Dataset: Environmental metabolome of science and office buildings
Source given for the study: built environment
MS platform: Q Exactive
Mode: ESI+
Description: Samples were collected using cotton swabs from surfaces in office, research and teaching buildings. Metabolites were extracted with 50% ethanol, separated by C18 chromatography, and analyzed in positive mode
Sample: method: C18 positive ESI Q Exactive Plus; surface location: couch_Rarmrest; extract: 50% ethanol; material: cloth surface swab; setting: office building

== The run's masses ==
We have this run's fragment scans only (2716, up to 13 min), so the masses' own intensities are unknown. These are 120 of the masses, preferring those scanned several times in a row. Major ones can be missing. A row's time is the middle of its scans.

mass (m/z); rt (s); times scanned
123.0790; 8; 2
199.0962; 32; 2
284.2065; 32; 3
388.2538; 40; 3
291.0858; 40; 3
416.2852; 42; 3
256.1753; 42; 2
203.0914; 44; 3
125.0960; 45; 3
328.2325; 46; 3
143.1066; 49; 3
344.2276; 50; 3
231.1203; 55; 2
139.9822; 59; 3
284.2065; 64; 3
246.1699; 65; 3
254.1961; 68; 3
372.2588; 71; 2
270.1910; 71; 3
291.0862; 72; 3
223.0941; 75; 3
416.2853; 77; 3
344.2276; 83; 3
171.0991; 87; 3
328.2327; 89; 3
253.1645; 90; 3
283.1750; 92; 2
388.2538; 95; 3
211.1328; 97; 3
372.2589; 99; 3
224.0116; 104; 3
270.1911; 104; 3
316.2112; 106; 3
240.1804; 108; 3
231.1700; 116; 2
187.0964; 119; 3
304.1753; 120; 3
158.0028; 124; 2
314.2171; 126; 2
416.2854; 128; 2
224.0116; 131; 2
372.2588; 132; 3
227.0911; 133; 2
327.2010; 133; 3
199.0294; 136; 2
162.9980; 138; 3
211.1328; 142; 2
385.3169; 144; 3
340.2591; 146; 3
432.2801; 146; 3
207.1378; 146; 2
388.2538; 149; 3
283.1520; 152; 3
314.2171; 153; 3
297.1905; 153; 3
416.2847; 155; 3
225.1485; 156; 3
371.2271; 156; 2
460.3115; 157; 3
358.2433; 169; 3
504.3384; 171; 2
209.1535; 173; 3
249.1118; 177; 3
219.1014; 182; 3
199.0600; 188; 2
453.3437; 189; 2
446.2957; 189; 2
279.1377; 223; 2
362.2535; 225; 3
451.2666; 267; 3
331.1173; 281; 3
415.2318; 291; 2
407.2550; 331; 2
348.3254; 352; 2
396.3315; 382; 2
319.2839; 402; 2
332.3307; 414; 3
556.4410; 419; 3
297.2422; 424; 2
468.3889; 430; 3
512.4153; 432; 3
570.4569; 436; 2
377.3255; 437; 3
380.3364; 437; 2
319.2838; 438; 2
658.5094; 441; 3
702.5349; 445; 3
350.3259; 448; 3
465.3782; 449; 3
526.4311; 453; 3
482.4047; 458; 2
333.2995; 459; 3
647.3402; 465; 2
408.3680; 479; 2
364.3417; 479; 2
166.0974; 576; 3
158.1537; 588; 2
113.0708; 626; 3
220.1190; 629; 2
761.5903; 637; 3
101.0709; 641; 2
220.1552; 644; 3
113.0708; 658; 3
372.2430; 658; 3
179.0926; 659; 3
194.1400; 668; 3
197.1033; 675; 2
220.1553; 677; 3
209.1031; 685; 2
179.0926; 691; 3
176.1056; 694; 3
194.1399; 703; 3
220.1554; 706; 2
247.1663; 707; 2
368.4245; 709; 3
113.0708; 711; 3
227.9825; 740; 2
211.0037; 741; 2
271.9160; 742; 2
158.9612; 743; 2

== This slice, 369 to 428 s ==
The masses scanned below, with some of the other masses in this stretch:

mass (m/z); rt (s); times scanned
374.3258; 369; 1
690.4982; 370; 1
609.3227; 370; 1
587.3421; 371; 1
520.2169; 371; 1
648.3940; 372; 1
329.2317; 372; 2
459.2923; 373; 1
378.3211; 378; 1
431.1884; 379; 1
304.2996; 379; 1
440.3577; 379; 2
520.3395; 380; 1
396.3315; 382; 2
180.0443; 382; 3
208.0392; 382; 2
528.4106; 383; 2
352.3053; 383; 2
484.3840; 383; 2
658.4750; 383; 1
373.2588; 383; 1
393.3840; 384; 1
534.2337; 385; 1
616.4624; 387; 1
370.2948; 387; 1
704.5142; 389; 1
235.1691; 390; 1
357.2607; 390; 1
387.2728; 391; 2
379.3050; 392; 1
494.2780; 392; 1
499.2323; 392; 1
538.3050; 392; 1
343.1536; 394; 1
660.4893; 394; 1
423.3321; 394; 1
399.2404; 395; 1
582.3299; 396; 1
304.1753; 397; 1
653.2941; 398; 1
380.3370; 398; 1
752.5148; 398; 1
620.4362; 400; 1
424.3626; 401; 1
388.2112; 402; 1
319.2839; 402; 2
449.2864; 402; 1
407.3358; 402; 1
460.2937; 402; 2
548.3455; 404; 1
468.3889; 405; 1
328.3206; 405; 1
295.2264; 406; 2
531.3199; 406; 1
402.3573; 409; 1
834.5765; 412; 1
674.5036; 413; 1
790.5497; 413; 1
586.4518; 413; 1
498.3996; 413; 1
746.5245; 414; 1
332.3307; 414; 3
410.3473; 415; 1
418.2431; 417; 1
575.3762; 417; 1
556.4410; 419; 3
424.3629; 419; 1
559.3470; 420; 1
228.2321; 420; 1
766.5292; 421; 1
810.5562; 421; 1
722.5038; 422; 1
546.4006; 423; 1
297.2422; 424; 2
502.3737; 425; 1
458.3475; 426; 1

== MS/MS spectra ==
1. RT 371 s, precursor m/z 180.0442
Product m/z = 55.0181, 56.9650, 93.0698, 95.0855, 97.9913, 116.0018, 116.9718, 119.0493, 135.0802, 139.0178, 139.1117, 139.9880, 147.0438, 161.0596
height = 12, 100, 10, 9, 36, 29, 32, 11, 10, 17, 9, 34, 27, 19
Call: By mass alone: 55.0181 C3H3O+.

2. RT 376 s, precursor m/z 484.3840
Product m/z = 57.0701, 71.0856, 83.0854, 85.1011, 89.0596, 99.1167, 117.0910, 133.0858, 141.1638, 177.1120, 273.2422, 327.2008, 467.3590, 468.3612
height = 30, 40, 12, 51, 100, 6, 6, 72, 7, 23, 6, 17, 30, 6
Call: Tentatively CCCCCCCCCCOCCOCCOCCOCCOCCOCCOCCO or a related isomer (C24H50O8, [M+NH4]+). Class: Organooxygen compounds.

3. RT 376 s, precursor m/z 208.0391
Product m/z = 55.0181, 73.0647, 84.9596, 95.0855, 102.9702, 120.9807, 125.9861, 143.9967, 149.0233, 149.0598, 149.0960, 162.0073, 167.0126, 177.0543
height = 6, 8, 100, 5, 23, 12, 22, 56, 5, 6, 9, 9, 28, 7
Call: Likely calcium adduct ion: CaC7H10N3O2+. This scan alone may not settle the call.

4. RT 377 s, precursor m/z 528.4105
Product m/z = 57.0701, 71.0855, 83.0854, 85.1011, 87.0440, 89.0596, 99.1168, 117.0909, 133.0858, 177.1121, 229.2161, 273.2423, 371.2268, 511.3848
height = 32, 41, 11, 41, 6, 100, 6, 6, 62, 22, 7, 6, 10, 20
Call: Precursor loses NH3 to 511.3848. Fragment formulas: 133.0858 C6H13O3+, 89.0596 C4H9O2+, 85.1011 C6H13+, 71.0855 C5H11+. [M+NH4]+ of C26H54O9; probably CCCCCCCCCCOCCOCCOCCOCCOCCOCCOCCOCCO or a near isomer. Class: Organooxygen compounds.

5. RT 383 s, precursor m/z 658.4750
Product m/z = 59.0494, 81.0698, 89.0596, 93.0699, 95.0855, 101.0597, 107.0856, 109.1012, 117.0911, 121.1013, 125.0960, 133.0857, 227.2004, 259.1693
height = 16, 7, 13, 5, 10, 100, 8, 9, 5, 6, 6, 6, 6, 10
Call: By mass alone: 109.1012 C8H13+, 101.0597 C5H9O2+, 95.0855 C7H11+, 89.0596 C4H9O2+, 59.0494 C3H7O+.

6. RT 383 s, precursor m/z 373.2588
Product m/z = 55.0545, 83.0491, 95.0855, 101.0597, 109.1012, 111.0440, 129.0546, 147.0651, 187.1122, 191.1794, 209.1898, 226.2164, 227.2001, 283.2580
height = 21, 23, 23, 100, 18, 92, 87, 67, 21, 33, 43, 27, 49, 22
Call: Ion C20H37O6+, likely [M+H]+ of C20H36O6; structure open.

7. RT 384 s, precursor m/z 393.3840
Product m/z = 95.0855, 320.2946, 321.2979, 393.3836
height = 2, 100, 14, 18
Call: Tentatively CCCCCC=CCC=CCCCCCCCC(=O)NCCC[N+](C)(C)CC or a related isomer (C25H49N2O, [M]+).

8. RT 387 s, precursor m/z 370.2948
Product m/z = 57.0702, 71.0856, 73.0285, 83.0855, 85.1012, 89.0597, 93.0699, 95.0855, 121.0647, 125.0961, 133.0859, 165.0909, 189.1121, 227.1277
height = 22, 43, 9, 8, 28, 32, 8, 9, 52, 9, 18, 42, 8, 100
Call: Ion C21H40NO4+, likely [M+NH4]+ of C21H36O4; structure open. Class: Phenol ethers.

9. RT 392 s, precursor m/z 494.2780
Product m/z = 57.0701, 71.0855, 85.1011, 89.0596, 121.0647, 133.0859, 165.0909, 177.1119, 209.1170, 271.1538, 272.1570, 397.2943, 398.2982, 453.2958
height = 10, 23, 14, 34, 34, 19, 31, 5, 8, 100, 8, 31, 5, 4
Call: Ion C23H44NO8S+, likely [M+NH4]+ of C23H40O8S; structure open.

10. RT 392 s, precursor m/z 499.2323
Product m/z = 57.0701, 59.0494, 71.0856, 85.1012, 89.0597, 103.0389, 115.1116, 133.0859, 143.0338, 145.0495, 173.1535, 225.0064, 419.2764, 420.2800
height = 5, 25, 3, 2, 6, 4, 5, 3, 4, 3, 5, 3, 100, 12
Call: Elutes with scan 9, and the two masses fit one molecule, C23H40O8S, as [M+NH4]+ there and [M+Na]+ here. Precursor loses SO3 to 419.2764. Peaks explained: 419.2764 C23H40NaO5+, 59.0494 C3H7O+. [M+Na]+ of C23H40O8S; best candidate, uncertain: CCCCCCCCCc1ccc(OCCOCCOCCOCCOS(=O)(=O)O)cc1.
Chance of each structure for C23H40O8S [M+Na]+:
  CCCCCCCCCc1ccc(OCCOCCOCCOCCOS(=O)(=O)O)cc1 0.66
  something else 0.34

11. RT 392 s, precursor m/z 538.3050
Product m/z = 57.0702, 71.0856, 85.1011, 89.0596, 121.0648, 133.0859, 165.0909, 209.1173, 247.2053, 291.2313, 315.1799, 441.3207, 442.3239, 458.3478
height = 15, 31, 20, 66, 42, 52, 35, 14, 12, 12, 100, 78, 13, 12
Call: Precursor loses SO3 to 458.3478. Assigned product ions: 441.3207 C25H45O6+, 315.1799 C16H27O6+, 89.0596 C4H9O2+. Tentatively CCCCCCCCCc1ccc(OCCOCCOCCOCCOCCOS(=O)(=O)O)cc1 or a related isomer (C25H44O9S, [M+NH4]+).
Chance of each structure for C25H44O9S [M+NH4]+:
  CCCCCCCCCc1ccc(OCCOCCOCCOCCOCCOS(=O)(=O)O)cc1 0.29
  CCCCCCC(C)(C)c1ccc(OCCOCCOCCOCCOCCOS(=O)(=O)O)cc1 (in silico) 0.09
  something else 0.62

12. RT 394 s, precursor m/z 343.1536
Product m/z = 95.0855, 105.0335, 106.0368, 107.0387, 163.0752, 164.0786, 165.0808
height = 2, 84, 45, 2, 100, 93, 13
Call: Assigned ions: 163.0752 C10H11O2+, 105.0335 C7H5O+. [M+H]+ of C20H22O5; best candidate, uncertain: Di(propylene glycol) dibenzoate, CC(COCC(C)OC(=O)c1ccccc1)OC(=O)c1ccccc1.
Chance of each structure for C20H22O5 [M+H]+:
  Di(propylene glycol) dibenzoate, CC(COCC(C)OC(=O)c1ccccc1)OC(=O)c1ccccc1 0.59
  2-(2-benzoyloxypropoxy)propyl benzoate, CC(COC(=O)c1ccccc1)OCC(C)OC(=O)c1ccccc1 0.11
  3-(3-benzoyloxypropoxy)propyl benzoate, O=C(OCCCOCCCOC(=O)c1ccccc1)c1ccccc1 0.10
  2-(1-benzoyloxypropan-2-yloxy)propyl benzoate, CC(COC(=O)c1ccccc1)OC(C)COC(=O)c1ccccc1 0.09
  something else 0.11

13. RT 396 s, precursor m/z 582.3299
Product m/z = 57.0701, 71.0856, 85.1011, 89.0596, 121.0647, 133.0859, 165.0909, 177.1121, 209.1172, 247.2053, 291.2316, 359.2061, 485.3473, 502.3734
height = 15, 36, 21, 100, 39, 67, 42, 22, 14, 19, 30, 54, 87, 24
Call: Assigned ions: 485.3473 C27H49O7+, 359.2061 C18H31O7+, 133.0859 C6H13O3+, 89.0596 C4H9O2+. Ion formula C27H52NO10S+; adduct and structure open. Class: Benzene and substituted derivatives.

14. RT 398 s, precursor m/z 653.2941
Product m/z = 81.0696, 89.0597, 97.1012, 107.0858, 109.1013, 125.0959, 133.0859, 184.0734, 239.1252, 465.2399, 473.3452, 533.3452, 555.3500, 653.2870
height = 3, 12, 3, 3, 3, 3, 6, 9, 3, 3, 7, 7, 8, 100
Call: By mass alone: 133.0859 C6H13O3+, 109.1013 C8H13+, 107.0858 C8H11+, 97.1012 C7H13+, 89.0597 C4H9O2+.

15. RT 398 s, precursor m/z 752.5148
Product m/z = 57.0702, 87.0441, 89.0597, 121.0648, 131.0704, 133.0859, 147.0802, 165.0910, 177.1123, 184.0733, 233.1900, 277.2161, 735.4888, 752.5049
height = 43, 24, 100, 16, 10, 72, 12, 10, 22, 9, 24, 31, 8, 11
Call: Assigned ions: 277.2161 C18H29O2+, 233.1900 C16H25O+, 133.0859 C6H13O3+, 89.0597 C4H9O2+, 87.0441 C4H7O2+, 57.0702 C4H9+. Ion C38H74NO13+, likely [M+NH4]+ of C38H70O13; structure open. Class: Benzene and substituted derivatives.
Chance of each structure for C38H70O13 [M+NH4]+:
  CC(C)(C)CC(C)(C)c1ccc(OCCOCCOCCOCCOCCOCCOCCOCCOCCOCCOCCOCCO)cc1 0.48
  CCCCCCCCc1ccc(OCCOCCOCCOCCOCCOCCOCCOCCOCCOCCOCCOCCO)cc1 0.09
  something else 0.43

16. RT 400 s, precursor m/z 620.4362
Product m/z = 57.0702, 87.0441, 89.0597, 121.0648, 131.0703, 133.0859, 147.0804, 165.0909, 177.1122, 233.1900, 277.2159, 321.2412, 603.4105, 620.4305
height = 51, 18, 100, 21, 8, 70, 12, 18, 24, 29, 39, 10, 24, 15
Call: Ion formula C32H62NO10+; adduct and structure open.

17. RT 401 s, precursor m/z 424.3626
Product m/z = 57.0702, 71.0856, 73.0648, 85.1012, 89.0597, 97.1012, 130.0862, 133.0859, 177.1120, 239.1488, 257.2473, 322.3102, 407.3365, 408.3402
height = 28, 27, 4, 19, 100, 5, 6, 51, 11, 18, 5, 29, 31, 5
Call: Ion formula C22H50NO6+; adduct and structure open. Class: Organooxygen compounds.

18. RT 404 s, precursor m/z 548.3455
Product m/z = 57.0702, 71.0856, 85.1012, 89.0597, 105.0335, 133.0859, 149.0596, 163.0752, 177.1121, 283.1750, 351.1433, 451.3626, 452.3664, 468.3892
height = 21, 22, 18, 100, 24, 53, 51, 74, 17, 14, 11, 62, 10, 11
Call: Precursor loses SO3 to 468.3892. Tentatively CCCCCCCCCCCCOCCOCCOCCOCCOCCOCCOS(=O)(=O)O or a related isomer (C24H50O10S, [M+NH4]+). Class: Organic sulfuric acids and derivatives.

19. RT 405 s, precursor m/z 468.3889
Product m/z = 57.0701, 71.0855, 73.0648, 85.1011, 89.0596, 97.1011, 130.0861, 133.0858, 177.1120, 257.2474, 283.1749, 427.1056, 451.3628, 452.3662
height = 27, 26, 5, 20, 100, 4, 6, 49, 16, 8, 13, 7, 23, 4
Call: Precursor loses NH3 to 451.3628. Tentatively Hexaethylene glycol monododecyl ether, CCCCCCCCCCCCOCCOCCOCCOCCOCCOCCO or a related isomer (C24H50O7, [M+NH4]+).

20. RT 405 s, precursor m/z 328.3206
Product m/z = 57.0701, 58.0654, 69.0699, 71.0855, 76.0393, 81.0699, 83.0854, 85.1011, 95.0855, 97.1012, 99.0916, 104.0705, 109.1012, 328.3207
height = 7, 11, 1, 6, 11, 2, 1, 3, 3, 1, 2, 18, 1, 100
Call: Ion C20H42NO2+, likely [M+H]+ of C20H41NO2; structure open.

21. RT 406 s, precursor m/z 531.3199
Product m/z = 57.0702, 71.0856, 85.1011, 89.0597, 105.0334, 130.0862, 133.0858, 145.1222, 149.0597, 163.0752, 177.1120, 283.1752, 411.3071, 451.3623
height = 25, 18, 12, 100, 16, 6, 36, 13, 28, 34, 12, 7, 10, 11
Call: Elutes with scan 18, and together they fit one molecule, C24H50O10S, as [M+NH4]+ there and [M+H]+ here. So this ion is probably C24H51O10S+.
Chance of each structure for C24H50O10S [M+H]+:
  CCCCCCCCCCCCOCCOCCOCCOCCOCCOCCOS(=O)(=O)O 0.49
  something else 0.51

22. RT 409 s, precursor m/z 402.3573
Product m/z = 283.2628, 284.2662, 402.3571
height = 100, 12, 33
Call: Ion formula C23H48NO4+; adduct and structure open.

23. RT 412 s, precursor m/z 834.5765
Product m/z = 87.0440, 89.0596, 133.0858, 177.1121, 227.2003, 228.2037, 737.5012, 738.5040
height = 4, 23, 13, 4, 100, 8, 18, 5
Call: Assigned product ions: 737.5012 C38H73O13+, 227.2003 C14H27O2+, 133.0858 C6H13O3+, 89.0596 C4H9O2+. [M+NH4]+ of C40H80O16; probably CCCCCCCCCCCC(=O)OCCOCCOCCOCCOCCOCCOCCOCCOCCOCCOCCOCCOCCOCCO or a near isomer.

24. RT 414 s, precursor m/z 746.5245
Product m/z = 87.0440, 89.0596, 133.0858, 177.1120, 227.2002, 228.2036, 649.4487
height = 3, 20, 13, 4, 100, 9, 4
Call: [M+NH4]+ of C36H72O14; probably CCCCCCCCCCCC(=O)OCCOCCOCCOCCOCCOCCOCCOCCOCCOCCOCCOCCO or a near isomer.

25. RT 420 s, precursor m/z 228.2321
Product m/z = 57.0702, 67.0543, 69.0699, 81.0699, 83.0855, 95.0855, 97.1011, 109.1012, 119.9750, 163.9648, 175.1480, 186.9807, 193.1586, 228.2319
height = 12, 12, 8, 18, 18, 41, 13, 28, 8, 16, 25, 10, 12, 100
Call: Ion C14H30NO+, likely [M+H]+ of C14H29NO; structure open.
Chance of each structure for C14H29NO [M+H]+:
  2-aminotetradec-3-en-1-ol, CCCCCCCCCCC=CC(N)CO 0.27
  something else 0.73

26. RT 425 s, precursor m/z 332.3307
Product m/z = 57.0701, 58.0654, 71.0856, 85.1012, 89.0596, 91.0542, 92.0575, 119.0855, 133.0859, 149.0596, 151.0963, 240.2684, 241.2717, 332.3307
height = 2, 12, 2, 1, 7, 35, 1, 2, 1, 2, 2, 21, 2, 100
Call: [M]+ of C23H42N: Benzyl-dimethyl-tetradecylammonium, CCCCCCCCCCCCCC[N+](C)(C)Cc1ccccc1, or an isomer much like it. Class: Benzene and substituted derivatives.

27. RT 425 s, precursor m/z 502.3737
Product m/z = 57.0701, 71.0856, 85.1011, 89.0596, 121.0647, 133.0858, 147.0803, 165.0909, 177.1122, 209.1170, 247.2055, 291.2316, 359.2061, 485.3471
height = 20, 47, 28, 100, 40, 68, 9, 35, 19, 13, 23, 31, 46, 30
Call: Fragments: 359.2061 C18H31O7+, 121.0647 C8H9O+, 71.0856 C5H11+. Ion formula C27H52NO7+; adduct and structure open. Class: Benzene and substituted derivatives.

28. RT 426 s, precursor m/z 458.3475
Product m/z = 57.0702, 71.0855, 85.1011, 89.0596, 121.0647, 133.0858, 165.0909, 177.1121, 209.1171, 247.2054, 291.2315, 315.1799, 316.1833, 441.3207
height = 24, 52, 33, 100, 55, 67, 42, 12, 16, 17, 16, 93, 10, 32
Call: Fragments: 315.1799 C16H27O6+, 121.0647 C8H9O+, 71.0855 C5H11+. Ion formula C25H48NO6+; adduct and structure open. Class: Benzene and substituted derivatives.

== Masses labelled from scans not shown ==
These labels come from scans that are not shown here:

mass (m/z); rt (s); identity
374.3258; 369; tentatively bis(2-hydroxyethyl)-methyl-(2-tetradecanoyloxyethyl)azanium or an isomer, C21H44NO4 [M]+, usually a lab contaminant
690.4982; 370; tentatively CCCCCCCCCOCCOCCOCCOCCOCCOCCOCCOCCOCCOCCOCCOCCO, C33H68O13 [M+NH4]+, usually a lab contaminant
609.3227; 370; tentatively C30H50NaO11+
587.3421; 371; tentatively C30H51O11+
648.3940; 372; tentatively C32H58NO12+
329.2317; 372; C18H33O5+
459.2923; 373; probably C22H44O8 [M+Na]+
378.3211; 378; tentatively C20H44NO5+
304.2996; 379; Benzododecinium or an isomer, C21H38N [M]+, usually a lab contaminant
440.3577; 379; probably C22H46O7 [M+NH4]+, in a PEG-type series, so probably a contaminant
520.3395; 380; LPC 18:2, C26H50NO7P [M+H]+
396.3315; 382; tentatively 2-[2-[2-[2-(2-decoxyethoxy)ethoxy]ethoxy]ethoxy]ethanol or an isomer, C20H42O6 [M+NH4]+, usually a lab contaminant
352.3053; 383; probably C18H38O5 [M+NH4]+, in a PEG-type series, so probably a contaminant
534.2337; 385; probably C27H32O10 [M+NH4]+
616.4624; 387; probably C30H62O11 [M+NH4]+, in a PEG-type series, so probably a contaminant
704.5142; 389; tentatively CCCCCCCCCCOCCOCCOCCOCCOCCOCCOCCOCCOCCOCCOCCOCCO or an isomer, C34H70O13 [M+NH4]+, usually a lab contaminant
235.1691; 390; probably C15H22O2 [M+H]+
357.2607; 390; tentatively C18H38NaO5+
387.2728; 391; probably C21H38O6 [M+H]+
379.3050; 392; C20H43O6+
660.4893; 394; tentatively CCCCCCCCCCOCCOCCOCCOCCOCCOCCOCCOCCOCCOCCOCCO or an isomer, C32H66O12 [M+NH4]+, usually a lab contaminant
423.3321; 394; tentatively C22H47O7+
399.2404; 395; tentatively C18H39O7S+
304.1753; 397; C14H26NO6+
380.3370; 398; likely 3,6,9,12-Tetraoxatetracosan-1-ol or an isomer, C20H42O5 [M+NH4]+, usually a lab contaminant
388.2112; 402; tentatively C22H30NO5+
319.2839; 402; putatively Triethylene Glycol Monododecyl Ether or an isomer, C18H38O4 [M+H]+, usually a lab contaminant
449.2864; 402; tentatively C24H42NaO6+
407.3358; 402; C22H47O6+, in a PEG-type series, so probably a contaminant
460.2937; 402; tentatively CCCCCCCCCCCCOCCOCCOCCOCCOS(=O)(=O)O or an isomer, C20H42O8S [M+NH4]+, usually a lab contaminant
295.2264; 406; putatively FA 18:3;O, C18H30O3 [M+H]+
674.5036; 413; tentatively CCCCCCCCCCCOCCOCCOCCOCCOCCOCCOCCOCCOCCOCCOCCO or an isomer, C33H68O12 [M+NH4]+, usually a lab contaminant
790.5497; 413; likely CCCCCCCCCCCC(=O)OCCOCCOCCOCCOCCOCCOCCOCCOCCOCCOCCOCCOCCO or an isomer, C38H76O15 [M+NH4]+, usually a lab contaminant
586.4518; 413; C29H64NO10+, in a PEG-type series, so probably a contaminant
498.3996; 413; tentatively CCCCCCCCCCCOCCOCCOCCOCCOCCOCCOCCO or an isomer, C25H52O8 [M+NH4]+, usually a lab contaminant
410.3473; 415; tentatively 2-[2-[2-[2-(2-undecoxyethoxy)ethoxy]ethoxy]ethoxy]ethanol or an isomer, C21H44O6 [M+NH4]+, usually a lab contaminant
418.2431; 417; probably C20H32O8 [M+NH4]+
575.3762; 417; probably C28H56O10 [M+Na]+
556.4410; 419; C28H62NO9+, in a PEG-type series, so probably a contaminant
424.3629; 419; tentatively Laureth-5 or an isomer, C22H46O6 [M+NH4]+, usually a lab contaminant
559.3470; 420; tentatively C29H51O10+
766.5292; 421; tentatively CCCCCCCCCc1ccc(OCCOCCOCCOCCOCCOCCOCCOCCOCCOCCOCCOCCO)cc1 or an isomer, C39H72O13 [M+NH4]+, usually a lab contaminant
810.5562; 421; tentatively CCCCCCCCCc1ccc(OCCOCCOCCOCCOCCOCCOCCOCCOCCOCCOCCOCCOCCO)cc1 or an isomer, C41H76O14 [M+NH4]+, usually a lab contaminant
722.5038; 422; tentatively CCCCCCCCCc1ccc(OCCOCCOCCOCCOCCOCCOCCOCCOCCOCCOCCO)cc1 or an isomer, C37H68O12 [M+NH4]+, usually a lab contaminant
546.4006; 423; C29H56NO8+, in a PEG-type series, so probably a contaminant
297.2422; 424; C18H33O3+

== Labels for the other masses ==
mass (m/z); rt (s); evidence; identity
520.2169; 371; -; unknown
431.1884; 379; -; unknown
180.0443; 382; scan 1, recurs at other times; unknown (perhaps background, or a peak's tail)
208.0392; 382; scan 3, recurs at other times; probably a calcium adduct ion (perhaps background, or a peak's tail)
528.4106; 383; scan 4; likely CCCCCCCCCCOCCOCCOCCOCCOCCOCCOCCOCCO or an isomer, C26H54O9 [M+NH4]+, usually a lab contaminant
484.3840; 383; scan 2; tentatively CCCCCCCCCCOCCOCCOCCOCCOCCOCCOCCO or an isomer, C24H50O8 [M+NH4]+, usually a lab contaminant
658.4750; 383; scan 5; unknown
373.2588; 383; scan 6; probably C20H36O6 [M+H]+
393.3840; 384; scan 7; tentatively CCCCCC=CCC=CCCCCCCCC(=O)NCCC[N+](C)(C)CC or an isomer, C25H49N2O [M]+, usually a lab contaminant
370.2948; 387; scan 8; probably C21H36O4 [M+NH4]+
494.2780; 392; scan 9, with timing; probably [M+NH4]+ of the molecule that gives 499.2323 (tentatively CCCCCCCCCc1ccc(OCCOCCOCCOCCOS(=O)(=O)O)cc1), usually a lab contaminant
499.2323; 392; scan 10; tentatively CCCCCCCCCc1ccc(OCCOCCOCCOCCOS(=O)(=O)O)cc1, C23H40O8S [M+Na]+, usually a lab contaminant
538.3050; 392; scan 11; tentatively CCCCCCCCCc1ccc(OCCOCCOCCOCCOCCOS(=O)(=O)O)cc1 or an isomer, C25H44O9S [M+NH4]+, usually a lab contaminant
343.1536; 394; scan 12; tentatively Di(propylene glycol) dibenzoate, C20H22O5 [M+H]+, usually a lab contaminant
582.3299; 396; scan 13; C27H52NO10S+
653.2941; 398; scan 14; unknown
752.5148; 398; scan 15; probably C38H70O13 [M+NH4]+
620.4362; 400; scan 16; C32H62NO10+
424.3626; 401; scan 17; C22H50NO6+, in a PEG-type series, so probably a contaminant
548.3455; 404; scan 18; tentatively CCCCCCCCCCCCOCCOCCOCCOCCOCCOCCOS(=O)(=O)O or an isomer, C24H50O10S [M+NH4]+, usually a lab contaminant
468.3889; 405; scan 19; tentatively Hexaethylene glycol monododecyl ether or an isomer, C24H50O7 [M+NH4]+, usually a lab contaminant
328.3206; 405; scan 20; probably C20H41NO2 [M+H]+
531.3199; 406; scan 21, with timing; probably [M+H]+ of the molecule that gives 548.3455 (tentatively CCCCCCCCCCCCOCCOCCOCCOCCOCCOCCOS(=O)(=O)O or an isomer), usually a lab contaminant
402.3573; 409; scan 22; C23H48NO4+
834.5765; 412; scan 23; likely CCCCCCCCCCCC(=O)OCCOCCOCCOCCOCCOCCOCCOCCOCCOCCOCCOCCOCCOCCO or an isomer, C40H80O16 [M+NH4]+, usually a lab contaminant
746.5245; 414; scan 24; likely CCCCCCCCCCCC(=O)OCCOCCOCCOCCOCCOCCOCCOCCOCCOCCOCCOCCO or an isomer, C36H72O14 [M+NH4]+, usually a lab contaminant
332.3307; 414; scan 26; Benzyl-dimethyl-tetradecylammonium or an isomer, C23H42N [M]+, usually a lab contaminant
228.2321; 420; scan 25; probably C14H29NO [M+H]+
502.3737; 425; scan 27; C27H52NO7+, in a PEG-type series, so probably a contaminant
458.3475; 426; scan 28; C25H48NO6+, in a PEG-type series, so probably a contaminant

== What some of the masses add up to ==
- At 392 s, 2 masses probably come from one molecule, tentatively CCCCCCCCCc1ccc(OCCOCCOCCOCCOS(=O)(=O)O)cc1 (C23H40O8S), usually a lab contaminant: 499.2323 [M+Na]+ and 494.2780 [M+NH4]+.
- At 404 s, 2 masses probably come from one molecule, tentatively CCCCCCCCCCCCOCCOCCOCCOCCOCCOCCOS(=O)(=O)O or an isomer (C24H50O10S), usually a lab contaminant: 548.3455 [M+NH4]+ and 531.3199 [M+H]+.